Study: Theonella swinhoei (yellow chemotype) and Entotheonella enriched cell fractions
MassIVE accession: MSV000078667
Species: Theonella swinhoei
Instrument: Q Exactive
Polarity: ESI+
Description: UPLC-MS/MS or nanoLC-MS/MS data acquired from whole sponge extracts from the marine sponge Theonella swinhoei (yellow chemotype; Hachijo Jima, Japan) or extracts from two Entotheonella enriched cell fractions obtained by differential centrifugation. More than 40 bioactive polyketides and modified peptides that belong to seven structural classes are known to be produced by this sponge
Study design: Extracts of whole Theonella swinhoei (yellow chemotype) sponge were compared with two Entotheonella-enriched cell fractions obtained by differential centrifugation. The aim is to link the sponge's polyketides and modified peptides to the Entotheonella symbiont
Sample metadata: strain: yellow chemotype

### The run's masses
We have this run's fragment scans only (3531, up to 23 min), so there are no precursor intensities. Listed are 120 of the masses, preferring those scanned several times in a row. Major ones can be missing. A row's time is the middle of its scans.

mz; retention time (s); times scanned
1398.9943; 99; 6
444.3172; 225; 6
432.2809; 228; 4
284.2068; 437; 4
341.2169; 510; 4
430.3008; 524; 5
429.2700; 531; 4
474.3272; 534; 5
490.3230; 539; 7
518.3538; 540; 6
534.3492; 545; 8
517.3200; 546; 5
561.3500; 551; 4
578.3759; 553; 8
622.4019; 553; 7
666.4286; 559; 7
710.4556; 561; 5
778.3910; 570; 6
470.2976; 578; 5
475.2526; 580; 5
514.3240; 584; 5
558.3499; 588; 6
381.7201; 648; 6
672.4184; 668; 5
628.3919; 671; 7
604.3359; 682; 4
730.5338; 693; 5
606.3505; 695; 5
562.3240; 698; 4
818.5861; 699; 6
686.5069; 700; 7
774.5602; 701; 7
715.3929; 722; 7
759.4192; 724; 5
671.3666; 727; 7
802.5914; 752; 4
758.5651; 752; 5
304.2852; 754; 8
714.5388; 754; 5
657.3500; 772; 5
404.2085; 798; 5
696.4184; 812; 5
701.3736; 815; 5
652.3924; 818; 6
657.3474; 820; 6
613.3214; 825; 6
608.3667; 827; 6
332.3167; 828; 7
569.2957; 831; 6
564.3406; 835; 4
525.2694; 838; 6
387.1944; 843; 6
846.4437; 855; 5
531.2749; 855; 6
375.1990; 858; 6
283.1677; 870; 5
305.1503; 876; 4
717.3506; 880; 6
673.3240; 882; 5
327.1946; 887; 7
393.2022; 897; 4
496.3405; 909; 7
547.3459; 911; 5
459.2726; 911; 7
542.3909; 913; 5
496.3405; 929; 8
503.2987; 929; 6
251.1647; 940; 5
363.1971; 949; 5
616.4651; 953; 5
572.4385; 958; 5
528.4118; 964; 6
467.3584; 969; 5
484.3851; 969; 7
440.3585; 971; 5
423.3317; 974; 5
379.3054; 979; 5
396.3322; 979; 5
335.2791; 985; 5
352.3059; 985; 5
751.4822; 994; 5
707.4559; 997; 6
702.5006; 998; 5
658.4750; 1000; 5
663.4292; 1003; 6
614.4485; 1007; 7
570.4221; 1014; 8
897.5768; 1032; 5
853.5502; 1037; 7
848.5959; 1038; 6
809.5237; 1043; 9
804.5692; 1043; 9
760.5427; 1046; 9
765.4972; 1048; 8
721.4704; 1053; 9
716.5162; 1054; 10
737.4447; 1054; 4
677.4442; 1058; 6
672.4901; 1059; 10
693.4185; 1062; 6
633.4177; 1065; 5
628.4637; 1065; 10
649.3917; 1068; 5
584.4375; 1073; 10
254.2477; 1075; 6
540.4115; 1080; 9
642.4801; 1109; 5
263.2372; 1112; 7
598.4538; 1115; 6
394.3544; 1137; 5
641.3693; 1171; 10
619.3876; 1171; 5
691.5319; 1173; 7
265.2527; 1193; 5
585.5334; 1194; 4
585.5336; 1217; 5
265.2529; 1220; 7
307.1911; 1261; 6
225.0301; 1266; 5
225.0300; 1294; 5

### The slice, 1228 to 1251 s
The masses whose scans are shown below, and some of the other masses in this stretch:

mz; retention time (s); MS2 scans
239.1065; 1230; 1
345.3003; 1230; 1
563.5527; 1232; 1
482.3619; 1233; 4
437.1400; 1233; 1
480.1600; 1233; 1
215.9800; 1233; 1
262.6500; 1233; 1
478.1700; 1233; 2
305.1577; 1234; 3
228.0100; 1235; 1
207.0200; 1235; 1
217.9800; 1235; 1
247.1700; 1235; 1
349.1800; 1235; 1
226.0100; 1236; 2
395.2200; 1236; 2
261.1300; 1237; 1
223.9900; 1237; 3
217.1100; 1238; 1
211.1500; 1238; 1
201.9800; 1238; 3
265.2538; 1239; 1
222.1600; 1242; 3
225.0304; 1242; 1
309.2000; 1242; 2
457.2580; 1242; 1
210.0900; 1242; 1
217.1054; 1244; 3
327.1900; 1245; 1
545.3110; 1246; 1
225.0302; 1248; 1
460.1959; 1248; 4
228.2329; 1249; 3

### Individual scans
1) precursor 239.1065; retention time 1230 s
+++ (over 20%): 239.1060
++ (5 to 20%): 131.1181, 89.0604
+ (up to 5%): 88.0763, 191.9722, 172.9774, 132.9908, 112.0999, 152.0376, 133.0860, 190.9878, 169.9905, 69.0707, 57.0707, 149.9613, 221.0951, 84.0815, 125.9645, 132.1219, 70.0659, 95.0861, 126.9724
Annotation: [M+H]+ of C8H18N2O4S; best candidate, uncertain: 4-(2-Hydroxyethyl)-1-piperazineethanesulfonic acid, O=S(=O)(O)CCN1CCN(CCO)CC1.
Possible structures for C8H18N2O4S [M+H]+ (probability): 58% 4-(2-Hydroxyethyl)-1-piperazineethanesulfonic acid, O=S(=O)(O)CCN1CCN(CCO)CC1 | 42% none of these
Fragment ions: 57.0707 C4H9+ (loss of C4H10N2O4S) | 69.0707 C5H9+ (loss of C3H10N2O4S) | 70.0659 C4H8N+ (loss of C4H11NO4S) | 84.0815 C5H10N+ (loss of C3H9NO4S) | 88.0763 C4H10NO+ (loss of C4H9NO3S) | 89.0604 C4H9O2+ (loss of C4H10N2O2S) | 95.0861 C7H11+ | 131.1181 C6H15N2O+ (loss of C2H4O3S) | 152.0376 C4H10NO3S+ (loss of C4H9NO) | 239.1060 C8H19N2O4S+ (precursor)

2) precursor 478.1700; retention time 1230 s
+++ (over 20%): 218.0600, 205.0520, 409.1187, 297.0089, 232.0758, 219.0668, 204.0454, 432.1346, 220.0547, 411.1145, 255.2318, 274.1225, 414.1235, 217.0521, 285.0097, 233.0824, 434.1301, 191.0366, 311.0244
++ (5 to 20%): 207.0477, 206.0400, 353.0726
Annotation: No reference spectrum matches. No formula scored well.

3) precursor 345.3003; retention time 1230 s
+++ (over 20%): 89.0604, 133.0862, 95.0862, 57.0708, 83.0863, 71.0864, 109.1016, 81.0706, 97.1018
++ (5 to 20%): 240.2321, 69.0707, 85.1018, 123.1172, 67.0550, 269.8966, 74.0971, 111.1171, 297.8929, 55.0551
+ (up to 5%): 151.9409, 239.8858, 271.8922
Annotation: Probably MG 17:0, C20H40O4, as [M+H]+.
Fragment ions: 55.0551 C4H7+ | 57.0708 C4H9+ | 67.0550 C5H7+ | 69.0707 C5H9+ | 71.0864 C5H11+ | 81.0706 C6H9+ | 83.0863 C6H11+ | 85.1018 C6H13+ | 95.0862 C7H11+ | 97.1018 C7H13+ | 109.1016 C8H13+ | 111.1171 C8H15+ | 123.1172 C9H15+

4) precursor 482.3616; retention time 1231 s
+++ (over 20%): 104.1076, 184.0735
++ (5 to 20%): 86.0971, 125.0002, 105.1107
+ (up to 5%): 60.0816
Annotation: LPC O-16:0, C24H52NO6P, [M+H]+ (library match). Compound class: ether lysophosphatidylcholine.
Fragment ions: 60.0816 C3H10N+ | 86.0971 C5H12N+ | 104.1076 C5H14NO+ | 125.0002 C2H6O4P+ | 184.0735 C5H15NO4P+

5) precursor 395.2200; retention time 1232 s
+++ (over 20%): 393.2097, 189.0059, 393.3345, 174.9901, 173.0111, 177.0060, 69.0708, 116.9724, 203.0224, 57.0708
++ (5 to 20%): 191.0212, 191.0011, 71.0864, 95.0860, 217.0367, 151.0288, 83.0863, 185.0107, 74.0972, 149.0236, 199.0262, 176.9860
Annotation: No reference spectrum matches. No formula scored well. Fragments with one fitting formula: 95.0860 C7H11+, 83.0863 C6H11+, 74.0972 C4H12N+, 71.0864 C5H11+, 69.0708 C5H9+, 57.0708 C4H9+.

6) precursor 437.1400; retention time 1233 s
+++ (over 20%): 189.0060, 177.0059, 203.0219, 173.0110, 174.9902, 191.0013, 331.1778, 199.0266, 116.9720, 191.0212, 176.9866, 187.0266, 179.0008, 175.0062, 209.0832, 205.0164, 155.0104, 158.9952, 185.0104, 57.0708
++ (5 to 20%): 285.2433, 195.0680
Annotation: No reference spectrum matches. No formula scored well. Fragments with one fitting formula: 57.0708 C4H9+.

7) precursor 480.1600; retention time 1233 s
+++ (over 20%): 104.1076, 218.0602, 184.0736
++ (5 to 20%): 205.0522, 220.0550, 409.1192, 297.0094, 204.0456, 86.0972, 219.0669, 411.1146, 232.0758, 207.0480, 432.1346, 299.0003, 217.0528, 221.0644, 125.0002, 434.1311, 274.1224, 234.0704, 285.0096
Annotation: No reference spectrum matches. No formula scored well. Fragments with one fitting formula: 104.1076 C5H14NO+, 86.0972 C5H12N+. Often a marker: 104.1076 (choline); isomers are possible.

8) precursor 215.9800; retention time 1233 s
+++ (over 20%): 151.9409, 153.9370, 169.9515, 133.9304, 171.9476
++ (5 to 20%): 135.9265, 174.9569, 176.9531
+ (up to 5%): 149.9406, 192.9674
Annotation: Reads as inorganic or metal-containing ion.

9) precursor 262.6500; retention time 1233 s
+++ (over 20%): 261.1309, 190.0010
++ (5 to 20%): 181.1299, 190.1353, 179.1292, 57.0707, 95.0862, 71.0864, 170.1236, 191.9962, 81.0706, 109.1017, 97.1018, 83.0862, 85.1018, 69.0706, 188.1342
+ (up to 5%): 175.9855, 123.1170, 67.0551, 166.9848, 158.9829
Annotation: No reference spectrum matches. No formula scored well. Fragments with one fitting formula: 57.0707 C4H9+.

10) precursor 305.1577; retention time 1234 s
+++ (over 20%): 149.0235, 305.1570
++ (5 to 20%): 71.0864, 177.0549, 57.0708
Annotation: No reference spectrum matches. Tentative formulas, best first: C12H26NaO7+ 0.53. Top candidate: [M+Na]+ of C12H26O7. Under C12H26NaO7+: fragments: 71.0864 C5H11+, 57.0708 C4H9+.

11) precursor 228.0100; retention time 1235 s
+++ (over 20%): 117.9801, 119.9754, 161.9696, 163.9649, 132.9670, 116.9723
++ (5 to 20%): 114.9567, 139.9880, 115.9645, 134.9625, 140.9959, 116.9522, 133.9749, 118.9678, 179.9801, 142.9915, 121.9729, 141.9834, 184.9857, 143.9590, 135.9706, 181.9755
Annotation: Reads as inorganic or metal-containing ion.

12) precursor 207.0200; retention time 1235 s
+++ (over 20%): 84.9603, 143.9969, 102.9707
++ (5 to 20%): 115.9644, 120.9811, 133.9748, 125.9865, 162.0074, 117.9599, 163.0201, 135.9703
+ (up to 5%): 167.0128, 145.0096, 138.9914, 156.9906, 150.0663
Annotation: Likely calcium adduct ion: CaC8H9NO3+.

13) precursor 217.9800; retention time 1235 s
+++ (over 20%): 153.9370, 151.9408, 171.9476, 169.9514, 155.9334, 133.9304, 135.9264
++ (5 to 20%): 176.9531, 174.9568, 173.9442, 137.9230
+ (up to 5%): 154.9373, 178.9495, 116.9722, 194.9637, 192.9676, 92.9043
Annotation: Reads as inorganic or metal-containing ion.

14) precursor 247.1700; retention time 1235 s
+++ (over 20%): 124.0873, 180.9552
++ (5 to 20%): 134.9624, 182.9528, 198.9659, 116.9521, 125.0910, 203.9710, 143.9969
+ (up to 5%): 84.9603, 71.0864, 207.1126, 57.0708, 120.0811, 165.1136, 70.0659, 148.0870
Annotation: Best ion formula, uncertain: C16H23O2+.

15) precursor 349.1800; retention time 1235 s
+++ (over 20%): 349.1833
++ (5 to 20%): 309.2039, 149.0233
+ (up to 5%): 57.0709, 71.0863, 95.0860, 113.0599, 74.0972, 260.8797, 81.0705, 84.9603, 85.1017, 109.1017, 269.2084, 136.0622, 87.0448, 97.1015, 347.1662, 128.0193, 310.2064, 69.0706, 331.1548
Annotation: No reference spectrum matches. No formula scored well. Fragments with one fitting formula: 109.1017 C8H13+, 97.1015 C7H13+, 95.0860 C7H11+, 87.0448 C4H7O2+, 85.1017 C6H13+, 81.0705 C6H9+, 74.0972 C4H12N+, 71.0863 C5H11+, 69.0706 C5H9+, 57.0709 C4H9+.

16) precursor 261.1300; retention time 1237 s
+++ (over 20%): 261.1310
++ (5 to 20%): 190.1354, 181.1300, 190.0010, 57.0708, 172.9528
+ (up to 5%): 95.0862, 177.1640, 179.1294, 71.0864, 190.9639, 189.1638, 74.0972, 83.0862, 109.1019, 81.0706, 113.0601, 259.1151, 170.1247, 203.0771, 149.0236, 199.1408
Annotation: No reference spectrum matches. No formula scored well. Fragments with one fitting formula: 109.1019 C8H13+, 95.0862 C7H11+, 83.0862 C6H11+, 81.0706 C6H9+, 71.0864 C5H11+, 57.0708 C4H9+.

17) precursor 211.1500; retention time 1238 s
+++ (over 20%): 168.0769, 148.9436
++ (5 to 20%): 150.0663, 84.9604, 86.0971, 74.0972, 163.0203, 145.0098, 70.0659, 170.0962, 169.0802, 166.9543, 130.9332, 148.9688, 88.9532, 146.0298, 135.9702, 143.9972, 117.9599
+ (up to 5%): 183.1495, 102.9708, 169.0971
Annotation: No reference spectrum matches. No formula scored well. Fragments with one fitting formula: 74.0972 C4H12N+.

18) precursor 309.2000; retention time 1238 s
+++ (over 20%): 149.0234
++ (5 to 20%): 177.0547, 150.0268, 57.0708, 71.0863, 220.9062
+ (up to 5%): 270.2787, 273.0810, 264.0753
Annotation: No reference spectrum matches. No formula scored well. Fragments with one fitting formula: 71.0863 C5H11+, 57.0708 C4H9+.

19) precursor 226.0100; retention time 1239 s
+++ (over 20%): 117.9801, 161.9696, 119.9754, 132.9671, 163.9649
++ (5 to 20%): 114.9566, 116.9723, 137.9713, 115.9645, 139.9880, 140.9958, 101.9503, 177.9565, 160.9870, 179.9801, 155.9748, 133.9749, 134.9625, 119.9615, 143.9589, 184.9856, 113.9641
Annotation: Reads as inorganic or metal-containing ion.

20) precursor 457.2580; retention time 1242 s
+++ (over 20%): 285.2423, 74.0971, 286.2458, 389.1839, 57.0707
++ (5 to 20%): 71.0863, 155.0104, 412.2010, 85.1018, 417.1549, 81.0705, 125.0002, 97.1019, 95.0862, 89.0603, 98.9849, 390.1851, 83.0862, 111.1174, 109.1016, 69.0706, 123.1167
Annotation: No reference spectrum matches. No formula scored well. Mass differences fit C2H7N to 412.2010. Fragments with one fitting formula: 123.1167 C9H15+, 111.1174 C8H15+, 109.1016 C8H13+, 97.1019 C7H13+, 95.0862 C7H11+, 89.0603 C4H9O2+, 85.1018 C6H13+, 83.0862 C6H11+, 81.0705 C6H9+, 74.0971 C4H12N+, 71.0863 C5H11+, 69.0706 C5H9+, 57.0707 C4H9+.

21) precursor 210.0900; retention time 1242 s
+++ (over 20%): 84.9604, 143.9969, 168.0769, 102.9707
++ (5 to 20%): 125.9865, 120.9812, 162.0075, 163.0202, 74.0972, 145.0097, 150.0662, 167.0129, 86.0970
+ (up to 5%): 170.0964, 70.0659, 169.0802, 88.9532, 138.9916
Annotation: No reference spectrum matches. No formula scored well. Fragments with one fitting formula: 86.0970 C5H12N+, 74.0972 C4H12N+.

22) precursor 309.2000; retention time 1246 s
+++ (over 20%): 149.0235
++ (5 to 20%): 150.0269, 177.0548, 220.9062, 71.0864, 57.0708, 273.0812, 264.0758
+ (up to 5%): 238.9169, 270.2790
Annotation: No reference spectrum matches. No formula scored well. Fragments with one fitting formula: 71.0864 C5H11+, 57.0708 C4H9+.

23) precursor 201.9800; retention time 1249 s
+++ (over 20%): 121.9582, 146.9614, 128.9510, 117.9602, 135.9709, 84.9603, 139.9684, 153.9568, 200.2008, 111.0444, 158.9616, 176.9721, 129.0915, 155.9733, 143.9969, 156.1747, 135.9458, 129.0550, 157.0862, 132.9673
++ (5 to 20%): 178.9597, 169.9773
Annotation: Reads as inorganic or metal-containing ion.

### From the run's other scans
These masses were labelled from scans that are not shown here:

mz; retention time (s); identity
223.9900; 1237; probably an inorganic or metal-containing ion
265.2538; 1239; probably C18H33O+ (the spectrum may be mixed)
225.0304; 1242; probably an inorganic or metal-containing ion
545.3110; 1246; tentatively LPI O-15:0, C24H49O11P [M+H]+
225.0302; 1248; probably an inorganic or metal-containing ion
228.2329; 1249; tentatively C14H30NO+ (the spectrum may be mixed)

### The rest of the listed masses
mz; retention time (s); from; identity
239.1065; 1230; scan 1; tentatively 4-(2-Hydroxyethyl)-1-piperazineethanesulfonic acid, C8H18N2O4S [M+H]+, usually a lab contaminant
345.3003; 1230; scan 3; likely MG 17:0, C20H40O4 [M+H]+
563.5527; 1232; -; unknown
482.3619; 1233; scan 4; putatively LPC O-16:0, C24H52NO6P [M+H]+
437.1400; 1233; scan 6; unknown
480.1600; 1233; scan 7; unknown
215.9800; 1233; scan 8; probably an inorganic or metal-containing ion
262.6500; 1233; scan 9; unknown
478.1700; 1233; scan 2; unknown
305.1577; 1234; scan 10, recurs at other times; unknown (perhaps background, or a peak's tail)
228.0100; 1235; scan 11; probably an inorganic or metal-containing ion
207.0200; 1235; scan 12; probably a calcium adduct ion
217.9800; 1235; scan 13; probably an inorganic or metal-containing ion
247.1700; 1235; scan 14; tentatively C16H23O2+
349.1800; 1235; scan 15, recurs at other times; unknown (perhaps background, or a peak's tail)
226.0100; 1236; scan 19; probably an inorganic or metal-containing ion
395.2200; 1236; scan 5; unknown
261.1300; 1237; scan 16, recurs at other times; unknown (perhaps background, or a peak's tail)
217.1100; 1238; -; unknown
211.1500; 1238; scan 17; unknown
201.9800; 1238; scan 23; probably an inorganic or metal-containing ion
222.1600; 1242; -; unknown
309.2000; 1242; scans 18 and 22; unknown
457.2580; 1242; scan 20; unknown
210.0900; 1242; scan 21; unknown
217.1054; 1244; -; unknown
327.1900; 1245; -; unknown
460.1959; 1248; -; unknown